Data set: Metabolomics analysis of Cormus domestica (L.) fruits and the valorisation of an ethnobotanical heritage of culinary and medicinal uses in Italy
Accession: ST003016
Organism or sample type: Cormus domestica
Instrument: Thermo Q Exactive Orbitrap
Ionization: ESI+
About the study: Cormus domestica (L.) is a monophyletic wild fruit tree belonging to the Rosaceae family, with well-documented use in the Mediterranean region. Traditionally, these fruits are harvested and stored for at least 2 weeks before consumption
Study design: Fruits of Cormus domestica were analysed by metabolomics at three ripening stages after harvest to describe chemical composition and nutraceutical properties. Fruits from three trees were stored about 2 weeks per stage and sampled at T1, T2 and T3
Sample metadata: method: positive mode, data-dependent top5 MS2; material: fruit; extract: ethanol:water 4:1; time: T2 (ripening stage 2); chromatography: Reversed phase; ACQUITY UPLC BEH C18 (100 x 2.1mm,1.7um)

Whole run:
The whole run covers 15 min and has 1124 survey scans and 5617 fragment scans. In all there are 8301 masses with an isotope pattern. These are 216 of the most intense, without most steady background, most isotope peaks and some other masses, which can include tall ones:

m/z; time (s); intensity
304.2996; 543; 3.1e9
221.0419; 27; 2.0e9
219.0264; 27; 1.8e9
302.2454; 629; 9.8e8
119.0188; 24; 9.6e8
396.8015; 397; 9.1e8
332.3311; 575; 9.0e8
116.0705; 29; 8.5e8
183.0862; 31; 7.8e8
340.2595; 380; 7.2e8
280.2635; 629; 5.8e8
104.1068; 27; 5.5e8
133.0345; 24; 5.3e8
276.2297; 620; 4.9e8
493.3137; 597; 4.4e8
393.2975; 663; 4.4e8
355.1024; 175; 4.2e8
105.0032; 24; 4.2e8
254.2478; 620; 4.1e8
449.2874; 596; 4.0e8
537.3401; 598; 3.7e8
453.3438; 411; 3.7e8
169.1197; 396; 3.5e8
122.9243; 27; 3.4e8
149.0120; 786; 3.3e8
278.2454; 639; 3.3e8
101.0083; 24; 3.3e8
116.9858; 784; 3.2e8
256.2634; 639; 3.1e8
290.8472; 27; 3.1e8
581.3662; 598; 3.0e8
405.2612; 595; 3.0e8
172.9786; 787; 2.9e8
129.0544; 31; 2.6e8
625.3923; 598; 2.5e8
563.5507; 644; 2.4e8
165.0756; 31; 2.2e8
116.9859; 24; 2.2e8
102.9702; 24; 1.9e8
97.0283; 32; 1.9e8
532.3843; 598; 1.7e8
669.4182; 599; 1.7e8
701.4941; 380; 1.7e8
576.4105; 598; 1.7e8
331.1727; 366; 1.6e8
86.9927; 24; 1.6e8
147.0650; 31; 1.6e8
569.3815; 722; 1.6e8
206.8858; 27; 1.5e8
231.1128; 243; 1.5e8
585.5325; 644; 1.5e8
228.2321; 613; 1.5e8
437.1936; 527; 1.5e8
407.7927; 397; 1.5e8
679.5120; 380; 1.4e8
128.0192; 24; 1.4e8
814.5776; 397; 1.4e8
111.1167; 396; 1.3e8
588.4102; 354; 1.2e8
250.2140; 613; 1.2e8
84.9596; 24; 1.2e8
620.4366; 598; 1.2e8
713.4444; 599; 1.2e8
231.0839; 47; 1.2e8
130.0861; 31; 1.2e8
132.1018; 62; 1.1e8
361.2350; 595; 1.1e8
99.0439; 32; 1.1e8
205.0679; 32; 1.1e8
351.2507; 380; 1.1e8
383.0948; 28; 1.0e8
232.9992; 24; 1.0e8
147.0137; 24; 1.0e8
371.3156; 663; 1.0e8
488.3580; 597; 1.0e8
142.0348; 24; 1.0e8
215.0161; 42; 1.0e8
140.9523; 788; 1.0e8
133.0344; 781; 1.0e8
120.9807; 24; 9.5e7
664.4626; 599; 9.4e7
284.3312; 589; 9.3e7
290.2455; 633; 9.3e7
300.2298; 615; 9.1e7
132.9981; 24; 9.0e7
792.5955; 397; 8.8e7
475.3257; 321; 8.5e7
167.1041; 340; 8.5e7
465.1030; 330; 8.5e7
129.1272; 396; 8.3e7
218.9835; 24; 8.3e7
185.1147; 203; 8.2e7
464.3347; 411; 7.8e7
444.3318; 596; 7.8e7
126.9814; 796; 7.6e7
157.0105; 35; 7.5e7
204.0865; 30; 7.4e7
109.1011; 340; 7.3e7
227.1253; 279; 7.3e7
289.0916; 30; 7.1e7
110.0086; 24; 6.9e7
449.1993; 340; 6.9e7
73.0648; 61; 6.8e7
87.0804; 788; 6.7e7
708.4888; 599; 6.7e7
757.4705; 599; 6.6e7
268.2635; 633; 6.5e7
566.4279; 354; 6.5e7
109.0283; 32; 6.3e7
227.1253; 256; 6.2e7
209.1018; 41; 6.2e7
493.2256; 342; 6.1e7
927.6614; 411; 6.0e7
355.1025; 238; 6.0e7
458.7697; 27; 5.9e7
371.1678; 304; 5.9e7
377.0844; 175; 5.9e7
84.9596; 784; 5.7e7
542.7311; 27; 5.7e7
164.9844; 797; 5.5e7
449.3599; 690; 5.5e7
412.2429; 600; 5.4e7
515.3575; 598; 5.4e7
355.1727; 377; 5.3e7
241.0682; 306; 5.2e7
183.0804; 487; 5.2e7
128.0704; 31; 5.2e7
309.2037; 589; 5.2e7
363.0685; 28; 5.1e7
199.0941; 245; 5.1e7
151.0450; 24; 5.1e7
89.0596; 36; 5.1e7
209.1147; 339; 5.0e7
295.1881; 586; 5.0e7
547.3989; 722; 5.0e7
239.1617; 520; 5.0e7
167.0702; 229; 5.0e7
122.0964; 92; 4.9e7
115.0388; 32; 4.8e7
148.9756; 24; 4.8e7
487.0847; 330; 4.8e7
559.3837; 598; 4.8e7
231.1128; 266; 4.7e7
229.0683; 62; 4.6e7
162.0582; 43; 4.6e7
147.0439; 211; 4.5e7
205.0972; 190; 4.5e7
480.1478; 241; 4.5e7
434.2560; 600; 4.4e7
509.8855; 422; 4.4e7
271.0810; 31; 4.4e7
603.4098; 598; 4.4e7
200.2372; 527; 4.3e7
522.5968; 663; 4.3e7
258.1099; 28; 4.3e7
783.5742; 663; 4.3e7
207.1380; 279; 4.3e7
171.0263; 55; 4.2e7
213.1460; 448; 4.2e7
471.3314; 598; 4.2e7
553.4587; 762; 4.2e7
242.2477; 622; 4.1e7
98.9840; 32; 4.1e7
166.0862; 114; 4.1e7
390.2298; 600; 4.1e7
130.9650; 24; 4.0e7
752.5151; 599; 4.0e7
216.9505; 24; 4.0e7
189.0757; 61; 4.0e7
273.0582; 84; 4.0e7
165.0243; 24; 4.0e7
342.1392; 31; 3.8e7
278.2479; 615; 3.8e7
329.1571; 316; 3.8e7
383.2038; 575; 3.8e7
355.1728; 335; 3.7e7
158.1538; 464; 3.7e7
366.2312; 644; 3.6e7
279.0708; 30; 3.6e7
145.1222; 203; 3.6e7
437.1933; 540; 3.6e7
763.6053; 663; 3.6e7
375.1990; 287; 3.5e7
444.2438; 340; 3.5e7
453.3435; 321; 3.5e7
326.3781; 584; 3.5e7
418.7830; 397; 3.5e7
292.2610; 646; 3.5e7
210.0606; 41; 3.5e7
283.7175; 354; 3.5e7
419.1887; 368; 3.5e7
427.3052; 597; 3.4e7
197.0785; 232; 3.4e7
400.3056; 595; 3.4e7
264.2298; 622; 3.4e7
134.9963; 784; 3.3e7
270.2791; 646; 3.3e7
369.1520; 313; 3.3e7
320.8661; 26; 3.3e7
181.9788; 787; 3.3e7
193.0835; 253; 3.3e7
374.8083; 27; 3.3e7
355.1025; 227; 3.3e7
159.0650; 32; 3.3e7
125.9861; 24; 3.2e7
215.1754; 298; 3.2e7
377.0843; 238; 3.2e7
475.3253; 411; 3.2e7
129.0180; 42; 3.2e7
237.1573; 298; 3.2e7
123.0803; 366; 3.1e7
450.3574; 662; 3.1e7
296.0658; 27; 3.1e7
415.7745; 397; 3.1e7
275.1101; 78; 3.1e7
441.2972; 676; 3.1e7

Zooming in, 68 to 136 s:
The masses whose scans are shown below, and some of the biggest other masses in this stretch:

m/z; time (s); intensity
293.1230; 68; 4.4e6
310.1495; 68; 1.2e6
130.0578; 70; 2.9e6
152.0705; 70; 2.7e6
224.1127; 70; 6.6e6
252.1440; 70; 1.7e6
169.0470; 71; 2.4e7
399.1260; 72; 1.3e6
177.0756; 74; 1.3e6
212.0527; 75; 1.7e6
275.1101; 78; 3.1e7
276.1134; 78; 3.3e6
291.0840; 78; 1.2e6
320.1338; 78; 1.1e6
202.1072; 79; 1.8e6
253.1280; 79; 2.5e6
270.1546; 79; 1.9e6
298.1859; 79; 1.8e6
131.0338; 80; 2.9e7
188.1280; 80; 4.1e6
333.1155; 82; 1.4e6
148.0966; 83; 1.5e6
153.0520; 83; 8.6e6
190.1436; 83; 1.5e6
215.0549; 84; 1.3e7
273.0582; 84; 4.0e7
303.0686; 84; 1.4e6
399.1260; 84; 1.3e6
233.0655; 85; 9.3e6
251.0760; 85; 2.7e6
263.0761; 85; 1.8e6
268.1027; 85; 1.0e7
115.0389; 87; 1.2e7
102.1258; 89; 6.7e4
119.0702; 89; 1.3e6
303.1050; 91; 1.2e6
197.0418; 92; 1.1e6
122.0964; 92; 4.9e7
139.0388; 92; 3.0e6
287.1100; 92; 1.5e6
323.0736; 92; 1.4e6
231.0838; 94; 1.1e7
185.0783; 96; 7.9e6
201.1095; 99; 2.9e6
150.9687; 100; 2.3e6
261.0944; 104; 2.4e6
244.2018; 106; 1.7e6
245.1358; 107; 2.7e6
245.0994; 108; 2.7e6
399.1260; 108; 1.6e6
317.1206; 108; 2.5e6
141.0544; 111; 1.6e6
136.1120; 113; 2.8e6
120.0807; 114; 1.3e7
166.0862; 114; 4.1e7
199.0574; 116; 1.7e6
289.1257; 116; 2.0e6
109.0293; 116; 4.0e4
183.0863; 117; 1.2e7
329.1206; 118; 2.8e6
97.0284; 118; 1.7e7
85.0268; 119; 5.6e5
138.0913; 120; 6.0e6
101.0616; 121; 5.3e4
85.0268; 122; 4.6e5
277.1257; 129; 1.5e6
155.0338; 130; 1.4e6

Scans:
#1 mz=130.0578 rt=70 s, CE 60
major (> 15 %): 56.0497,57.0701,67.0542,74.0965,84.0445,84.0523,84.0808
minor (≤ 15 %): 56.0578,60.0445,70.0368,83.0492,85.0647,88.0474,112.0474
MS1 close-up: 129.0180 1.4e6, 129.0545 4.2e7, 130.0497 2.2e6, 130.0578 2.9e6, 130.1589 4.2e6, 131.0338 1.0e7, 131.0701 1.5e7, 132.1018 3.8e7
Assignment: Neutral losses: CH2O2 to 84.0523. By mass alone: 84.0808 C5H10N+, 67.0542 C5H7+, 60.0445 C2H6NO+, 57.0701 C4H9+, 56.0497 C3H6N+. No confident formula. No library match. The spectrum may be mixed.

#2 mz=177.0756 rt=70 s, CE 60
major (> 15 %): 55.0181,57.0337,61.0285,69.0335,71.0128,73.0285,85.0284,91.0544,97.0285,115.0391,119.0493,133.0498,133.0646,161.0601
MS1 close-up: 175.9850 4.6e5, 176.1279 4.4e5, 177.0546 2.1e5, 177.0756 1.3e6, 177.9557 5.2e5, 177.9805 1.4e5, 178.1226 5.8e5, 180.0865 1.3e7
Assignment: The ion is C7H13O5+.
Chance of each structure for C7H12O5 [M+H]+:
0.21 CC1OC2OC(CO)C(O)C2O1
0.10 2-ethenoxy-5-(hydroxymethyl)oxolane-3,4-diol, C=COC1OC(CO)C(O)C1O
0.05 CC1OC2OCC(O)C(O)C2O1
0.64 something else

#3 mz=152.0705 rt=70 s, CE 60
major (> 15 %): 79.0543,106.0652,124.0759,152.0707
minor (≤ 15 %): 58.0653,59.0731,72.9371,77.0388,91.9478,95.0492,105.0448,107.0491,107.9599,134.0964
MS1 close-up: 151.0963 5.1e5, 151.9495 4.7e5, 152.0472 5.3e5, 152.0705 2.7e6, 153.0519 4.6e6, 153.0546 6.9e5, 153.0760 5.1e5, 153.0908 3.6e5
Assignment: The ion is C8H10NO2+.

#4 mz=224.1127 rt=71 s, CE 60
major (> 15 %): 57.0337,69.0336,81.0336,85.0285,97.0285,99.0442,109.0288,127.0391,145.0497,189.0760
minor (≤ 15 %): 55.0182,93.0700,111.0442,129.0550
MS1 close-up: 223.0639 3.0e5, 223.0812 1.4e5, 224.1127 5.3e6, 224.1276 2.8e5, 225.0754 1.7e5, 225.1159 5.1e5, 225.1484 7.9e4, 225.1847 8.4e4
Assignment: The ion is C8H18NO6+.

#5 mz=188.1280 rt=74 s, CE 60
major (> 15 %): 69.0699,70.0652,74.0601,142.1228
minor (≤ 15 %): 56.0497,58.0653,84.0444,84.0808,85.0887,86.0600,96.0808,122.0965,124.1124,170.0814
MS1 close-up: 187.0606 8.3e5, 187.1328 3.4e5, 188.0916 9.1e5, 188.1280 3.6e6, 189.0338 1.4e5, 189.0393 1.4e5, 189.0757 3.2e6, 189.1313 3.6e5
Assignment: Neutral losses: CH2O2 to 142.1228. Likely 4-methyl-2-(2-oxopropylamino)pentanoic acid, CC(=O)CNC(CC(C)C)C(=O)O or a close isomer (C9H17NO3, [M+H]+).

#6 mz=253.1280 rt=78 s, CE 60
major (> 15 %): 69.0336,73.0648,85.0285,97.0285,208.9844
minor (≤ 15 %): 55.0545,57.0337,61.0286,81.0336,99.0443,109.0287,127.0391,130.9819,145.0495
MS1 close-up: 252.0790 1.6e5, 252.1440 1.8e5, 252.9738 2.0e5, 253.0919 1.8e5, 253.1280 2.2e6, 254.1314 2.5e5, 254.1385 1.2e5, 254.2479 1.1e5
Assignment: Ion C10H21O7+, likely [M+H]+ of C10H20O7; structure open.

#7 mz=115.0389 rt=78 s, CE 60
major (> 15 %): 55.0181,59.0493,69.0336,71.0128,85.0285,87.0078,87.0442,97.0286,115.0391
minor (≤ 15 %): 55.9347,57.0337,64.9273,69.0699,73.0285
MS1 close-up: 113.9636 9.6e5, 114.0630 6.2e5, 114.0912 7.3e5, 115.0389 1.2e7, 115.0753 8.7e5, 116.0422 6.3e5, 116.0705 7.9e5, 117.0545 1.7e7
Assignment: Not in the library, but it fragments like 4-Hydroxy-6-methyl-2-pyrone (Cc1cc(O)cc(=O)o1) offset by -12.0000 = -C. 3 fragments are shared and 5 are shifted. So [M+H]+ of C5H6O3. The link is tentative.

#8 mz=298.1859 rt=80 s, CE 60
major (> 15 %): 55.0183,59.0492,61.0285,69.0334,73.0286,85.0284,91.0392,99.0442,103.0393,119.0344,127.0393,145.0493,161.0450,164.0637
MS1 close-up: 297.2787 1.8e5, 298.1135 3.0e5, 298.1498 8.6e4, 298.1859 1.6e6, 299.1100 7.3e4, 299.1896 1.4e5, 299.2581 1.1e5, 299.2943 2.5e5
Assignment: Best ion formula, uncertain: C12H28NO7+.
Chance of each structure for C12H24O7 [M+NH4]+:
0.07 2-(hydroxymethyl)-7-pentoxyoxepane-3,4,5,6-tetrol, CCCCCOC1OC(CO)C(O)C(O)C(O)C1O
0.03 2-(1-hydroxyhexoxy)-6-(hydroxymethyl)oxane-3,4,5-triol, CCCCCC(O)OC1OC(CO)C(O)C(O)C1O
0.90 something else

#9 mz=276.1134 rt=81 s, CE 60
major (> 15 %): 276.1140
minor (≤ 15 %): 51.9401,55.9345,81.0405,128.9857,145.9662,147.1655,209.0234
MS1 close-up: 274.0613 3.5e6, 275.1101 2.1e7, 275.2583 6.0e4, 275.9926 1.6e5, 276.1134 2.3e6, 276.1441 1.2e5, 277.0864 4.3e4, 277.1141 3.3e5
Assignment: Best ion formula, uncertain: C10H20NaO7+. The selected precursor is its M+1 isotope peak.

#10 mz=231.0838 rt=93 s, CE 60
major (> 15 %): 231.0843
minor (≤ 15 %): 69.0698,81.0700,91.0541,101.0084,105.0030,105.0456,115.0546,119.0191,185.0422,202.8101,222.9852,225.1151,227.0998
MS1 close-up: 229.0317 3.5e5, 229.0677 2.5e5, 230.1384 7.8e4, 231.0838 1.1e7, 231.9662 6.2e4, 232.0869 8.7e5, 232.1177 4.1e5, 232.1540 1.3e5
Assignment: Neutral losses: C2H6O to 185.0422. By mass alone: 115.0546 C9H7+, 91.0541 C7H7+, 81.0700 C6H9+, 69.0698 C5H9+. No confident formula. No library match.

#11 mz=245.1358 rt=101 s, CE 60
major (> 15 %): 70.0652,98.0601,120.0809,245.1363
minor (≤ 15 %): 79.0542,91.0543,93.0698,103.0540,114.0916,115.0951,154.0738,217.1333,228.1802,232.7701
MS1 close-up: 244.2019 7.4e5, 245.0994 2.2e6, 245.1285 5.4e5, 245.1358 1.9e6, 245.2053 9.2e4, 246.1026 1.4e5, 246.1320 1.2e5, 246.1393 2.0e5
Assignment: By mass alone: 120.0809 C8H10N+, 114.0916 C6H12NO+, 103.0540 C8H7+, 98.0601 C5H8NO+, 70.0652 C4H8N+. No confident formula. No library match. The spectrum may be mixed.

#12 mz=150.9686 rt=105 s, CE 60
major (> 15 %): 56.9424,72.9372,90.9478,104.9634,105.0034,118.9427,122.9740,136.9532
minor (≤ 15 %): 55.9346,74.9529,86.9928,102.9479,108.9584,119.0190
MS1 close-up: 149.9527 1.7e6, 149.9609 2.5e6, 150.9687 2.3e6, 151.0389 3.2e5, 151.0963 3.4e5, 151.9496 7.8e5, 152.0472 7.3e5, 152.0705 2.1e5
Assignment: Likely inorganic or metal-containing ion.

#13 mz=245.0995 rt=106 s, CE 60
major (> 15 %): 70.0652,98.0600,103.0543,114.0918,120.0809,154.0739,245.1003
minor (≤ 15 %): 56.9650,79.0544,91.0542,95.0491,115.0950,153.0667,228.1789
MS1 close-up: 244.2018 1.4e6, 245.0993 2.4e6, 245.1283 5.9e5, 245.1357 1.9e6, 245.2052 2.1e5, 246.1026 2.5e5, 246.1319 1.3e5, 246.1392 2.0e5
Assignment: By mass alone: 120.0809 C8H10N+, 114.0918 C6H12NO+, 103.0543 C8H7+, 98.0600 C5H8NO+, 70.0652 C4H8N+. No confident formula. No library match. The spectrum may be mixed.

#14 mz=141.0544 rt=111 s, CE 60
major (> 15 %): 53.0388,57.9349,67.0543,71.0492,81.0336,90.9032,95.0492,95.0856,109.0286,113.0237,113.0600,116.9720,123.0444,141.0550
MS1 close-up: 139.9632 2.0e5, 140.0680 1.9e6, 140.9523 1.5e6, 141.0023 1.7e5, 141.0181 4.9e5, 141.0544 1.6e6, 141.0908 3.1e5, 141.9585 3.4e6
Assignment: Neutral losses: CH4O to 109.0286, CH2O2 to 95.0492, C2H4O2 to 81.0336, C2H2O3 to 67.0543. Ion C7H9O3+, likely [M+H]+ of C7H8O3; structure open. The spectrum may be mixed.

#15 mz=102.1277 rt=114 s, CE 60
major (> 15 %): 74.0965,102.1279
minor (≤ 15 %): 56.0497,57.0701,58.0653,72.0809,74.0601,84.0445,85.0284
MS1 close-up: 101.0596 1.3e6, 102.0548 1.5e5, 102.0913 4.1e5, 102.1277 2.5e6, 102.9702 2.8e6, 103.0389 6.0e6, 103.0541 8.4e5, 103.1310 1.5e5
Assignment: The ion is C6H16N+.

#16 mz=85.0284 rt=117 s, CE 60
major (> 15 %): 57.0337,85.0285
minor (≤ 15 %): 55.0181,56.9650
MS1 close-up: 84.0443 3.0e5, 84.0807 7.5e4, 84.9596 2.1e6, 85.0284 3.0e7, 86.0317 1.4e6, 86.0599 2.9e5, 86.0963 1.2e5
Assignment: The ion is C4H5O2+.

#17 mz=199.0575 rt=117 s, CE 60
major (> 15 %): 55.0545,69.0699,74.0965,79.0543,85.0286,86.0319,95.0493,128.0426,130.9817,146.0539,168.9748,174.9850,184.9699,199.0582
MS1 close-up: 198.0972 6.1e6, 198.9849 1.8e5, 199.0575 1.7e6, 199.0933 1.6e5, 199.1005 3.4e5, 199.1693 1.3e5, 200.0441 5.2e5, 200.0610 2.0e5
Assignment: By mass alone: 85.0286 C4H5O2+, 69.0699 C5H9+, 55.0545 C4H7+. No confident formula. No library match.

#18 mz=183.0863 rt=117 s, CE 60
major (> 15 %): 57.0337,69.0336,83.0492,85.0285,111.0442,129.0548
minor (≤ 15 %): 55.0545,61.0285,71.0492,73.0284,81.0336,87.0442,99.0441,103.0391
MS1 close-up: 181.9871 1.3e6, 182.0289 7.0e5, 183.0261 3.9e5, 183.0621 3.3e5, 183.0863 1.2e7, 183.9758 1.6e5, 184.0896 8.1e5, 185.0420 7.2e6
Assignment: Formula C6H14O6, ion [M+H]+. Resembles Mannitol (OCC(O)C(O)C(O)C(O)CO) but not peak for peak; possibly an isomer.

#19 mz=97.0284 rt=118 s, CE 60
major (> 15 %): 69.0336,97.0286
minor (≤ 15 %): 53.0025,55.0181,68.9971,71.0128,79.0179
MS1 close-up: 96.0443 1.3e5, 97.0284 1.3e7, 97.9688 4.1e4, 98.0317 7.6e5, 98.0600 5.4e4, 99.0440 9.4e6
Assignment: The ion is C5H5O2+.

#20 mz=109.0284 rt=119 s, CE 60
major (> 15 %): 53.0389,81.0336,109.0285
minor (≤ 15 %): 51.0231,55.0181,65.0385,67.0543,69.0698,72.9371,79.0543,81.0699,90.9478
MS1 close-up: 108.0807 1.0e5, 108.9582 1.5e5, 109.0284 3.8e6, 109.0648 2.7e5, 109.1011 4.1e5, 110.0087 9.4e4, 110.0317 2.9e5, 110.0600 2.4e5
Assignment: The ion is C6H5O2+.
Chance of each structure:
0.27 1,4-benzoquinone, O=C1C=CC(=O)C=C1 as [M+H]+
0.10 5-Hydroxymethyl-2-furancarboxaldehyde, O=Cc1ccc(CO)o1 as [M+H-H2O]+
0.06 1,2-Benzoquinone, O=C1C=CC=CC1=O as [M+H]+
0.57 something else

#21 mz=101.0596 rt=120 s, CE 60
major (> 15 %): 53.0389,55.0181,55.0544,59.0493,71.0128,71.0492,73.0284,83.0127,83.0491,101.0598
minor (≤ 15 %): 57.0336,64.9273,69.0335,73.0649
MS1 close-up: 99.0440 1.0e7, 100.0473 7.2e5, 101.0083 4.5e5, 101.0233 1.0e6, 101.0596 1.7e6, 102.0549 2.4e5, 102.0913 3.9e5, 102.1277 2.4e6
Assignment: Ion C5H9O2+, likely [M+H]+ of C5H8O2; structure open.

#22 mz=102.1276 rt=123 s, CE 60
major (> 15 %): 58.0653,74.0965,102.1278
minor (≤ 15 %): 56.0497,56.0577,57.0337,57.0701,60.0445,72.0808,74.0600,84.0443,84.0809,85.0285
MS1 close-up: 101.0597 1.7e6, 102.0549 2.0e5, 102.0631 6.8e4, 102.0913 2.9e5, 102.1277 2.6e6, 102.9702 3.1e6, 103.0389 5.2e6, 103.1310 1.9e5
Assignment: Ion C6H16N+, likely [M+H]+ of C6H15N; structure open.
Chance of each structure for C6H15N [M+H]+:
0.45 Triethylamine, CCN(CC)CC
0.55 something else

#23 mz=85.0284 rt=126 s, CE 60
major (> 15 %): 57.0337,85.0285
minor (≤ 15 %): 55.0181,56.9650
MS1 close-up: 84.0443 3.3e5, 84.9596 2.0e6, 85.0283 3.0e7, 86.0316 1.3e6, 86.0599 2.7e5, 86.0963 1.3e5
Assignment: The ion is C4H5O2+. Possibly formed in the source.

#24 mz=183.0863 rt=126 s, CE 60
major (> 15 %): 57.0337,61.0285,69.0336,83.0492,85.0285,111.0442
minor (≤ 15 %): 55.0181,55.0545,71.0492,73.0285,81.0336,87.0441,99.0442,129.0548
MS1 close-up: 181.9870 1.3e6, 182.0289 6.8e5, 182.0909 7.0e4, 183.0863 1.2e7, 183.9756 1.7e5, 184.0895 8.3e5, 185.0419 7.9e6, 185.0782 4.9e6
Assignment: [M+H]+ of C6H14O6. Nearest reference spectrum Mannitol, OCC(O)C(O)C(O)C(O)CO; the fit is partial, so an isomer is as likely.

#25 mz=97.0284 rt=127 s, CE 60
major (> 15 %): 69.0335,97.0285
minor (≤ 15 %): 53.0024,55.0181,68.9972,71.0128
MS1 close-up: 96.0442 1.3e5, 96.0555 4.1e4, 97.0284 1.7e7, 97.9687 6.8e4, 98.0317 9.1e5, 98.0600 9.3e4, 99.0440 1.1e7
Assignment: The ion is C5H5O2+.

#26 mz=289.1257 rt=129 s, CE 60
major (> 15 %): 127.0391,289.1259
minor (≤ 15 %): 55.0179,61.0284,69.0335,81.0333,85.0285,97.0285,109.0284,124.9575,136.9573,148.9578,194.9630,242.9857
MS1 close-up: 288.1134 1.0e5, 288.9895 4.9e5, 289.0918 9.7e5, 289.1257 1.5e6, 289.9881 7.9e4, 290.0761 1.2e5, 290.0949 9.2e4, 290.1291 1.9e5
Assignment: By mass alone: 97.0285 C5H5O2+, 85.0285 C4H5O2+, 69.0335 C4H5O+. Ranked ion formulas (unconfirmed): C11H22NaO7+, score 0.39. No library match. The spectrum may be mixed.

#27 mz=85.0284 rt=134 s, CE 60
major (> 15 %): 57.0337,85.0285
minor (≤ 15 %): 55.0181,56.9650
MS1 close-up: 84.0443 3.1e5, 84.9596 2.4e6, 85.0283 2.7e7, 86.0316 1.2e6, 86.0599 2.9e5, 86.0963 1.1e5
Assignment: The ion is C4H5O2+. Possibly formed in the source.

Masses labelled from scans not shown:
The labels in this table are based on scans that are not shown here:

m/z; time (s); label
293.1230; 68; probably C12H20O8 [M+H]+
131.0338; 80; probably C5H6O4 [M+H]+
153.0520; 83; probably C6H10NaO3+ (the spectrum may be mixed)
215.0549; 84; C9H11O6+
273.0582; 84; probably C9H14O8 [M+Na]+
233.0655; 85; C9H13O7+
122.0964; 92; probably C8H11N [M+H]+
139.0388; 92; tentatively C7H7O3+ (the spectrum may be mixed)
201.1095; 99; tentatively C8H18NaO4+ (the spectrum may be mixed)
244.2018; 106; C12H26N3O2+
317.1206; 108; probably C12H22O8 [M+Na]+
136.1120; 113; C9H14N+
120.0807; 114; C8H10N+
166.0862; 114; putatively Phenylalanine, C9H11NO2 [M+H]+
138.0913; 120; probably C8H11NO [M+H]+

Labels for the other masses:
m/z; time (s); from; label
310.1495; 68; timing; probably [M+NH4]+ of the molecule that gives 293.1230 (C12H20O8)
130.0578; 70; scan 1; no label
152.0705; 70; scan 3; C8H10NO2+
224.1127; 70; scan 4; C8H18NO6+
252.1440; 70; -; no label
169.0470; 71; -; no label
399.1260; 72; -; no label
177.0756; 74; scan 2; C7H13O5+
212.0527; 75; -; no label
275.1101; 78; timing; probably [M+Na]+ of the molecule that gives 253.1280 (C10H20O7)
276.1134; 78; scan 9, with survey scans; probably an isotope peak of 275.1101
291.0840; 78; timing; probably [M+K]+ of the molecule that gives 253.1280 (C10H20O7)
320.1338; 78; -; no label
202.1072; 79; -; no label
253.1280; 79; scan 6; probably C10H20O7 [M+H]+
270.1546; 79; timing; probably [M+NH4]+ of the molecule that gives 253.1280 (C10H20O7)
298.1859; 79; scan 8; tentatively C12H28NO7+
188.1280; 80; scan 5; likely 4-methyl-2-(2-oxopropylamino)pentanoic acid or an isomer, C9H17NO3 [M+H]+
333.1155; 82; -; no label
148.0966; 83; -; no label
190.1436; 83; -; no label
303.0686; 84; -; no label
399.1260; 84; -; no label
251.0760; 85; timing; probably [M+H]+ of the molecule that gives 273.0582 (C9H14O8)
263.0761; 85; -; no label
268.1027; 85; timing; probably [M+NH4]+ of the molecule that gives 273.0582 (C9H14O8)
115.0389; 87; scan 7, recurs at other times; probably C5H6O3 [M+H]+ (perhaps background, or a peak's tail)
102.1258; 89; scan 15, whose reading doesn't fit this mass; no label
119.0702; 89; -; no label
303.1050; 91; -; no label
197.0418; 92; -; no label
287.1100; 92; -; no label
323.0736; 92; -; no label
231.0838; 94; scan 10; no label
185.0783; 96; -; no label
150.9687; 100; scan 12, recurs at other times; probably an inorganic or metal-containing ion (perhaps background, or a peak's tail)
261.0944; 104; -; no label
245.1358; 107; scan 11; no label
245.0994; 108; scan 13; no label
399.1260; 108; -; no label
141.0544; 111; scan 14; probably C7H8O3 [M+H]+ (the spectrum may be mixed)
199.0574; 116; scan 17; no label
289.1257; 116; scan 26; no label
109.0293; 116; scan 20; C6H5O2+
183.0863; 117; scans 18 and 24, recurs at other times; tentatively Mannitol or an isomer, C6H14O6 [M+H]+ (perhaps background, or a peak's tail)
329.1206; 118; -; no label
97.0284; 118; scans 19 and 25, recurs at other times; C5H5O2+ (perhaps background, or a peak's tail)
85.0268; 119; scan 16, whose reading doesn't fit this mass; no label
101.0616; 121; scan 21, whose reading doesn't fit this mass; no label
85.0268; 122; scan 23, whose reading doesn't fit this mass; no label
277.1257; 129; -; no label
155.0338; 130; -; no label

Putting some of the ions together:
- At 68 s, 2 masses probably come from one molecule, C12H20O8: 293.1230 [M+H]+ and 310.1495 [M+NH4]+.
- At 79 s, 4 masses probably come from one molecule, C10H20O7: 253.1280 [M+H]+, 275.1101 [M+Na]+, 270.1546 [M+NH4]+ and 291.0840 [M+K]+.
- At 84 s, 3 masses probably come from one molecule, C9H14O8: 273.0582 [M+Na]+, 251.0760 [M+H]+ and 268.1027 [M+NH4]+.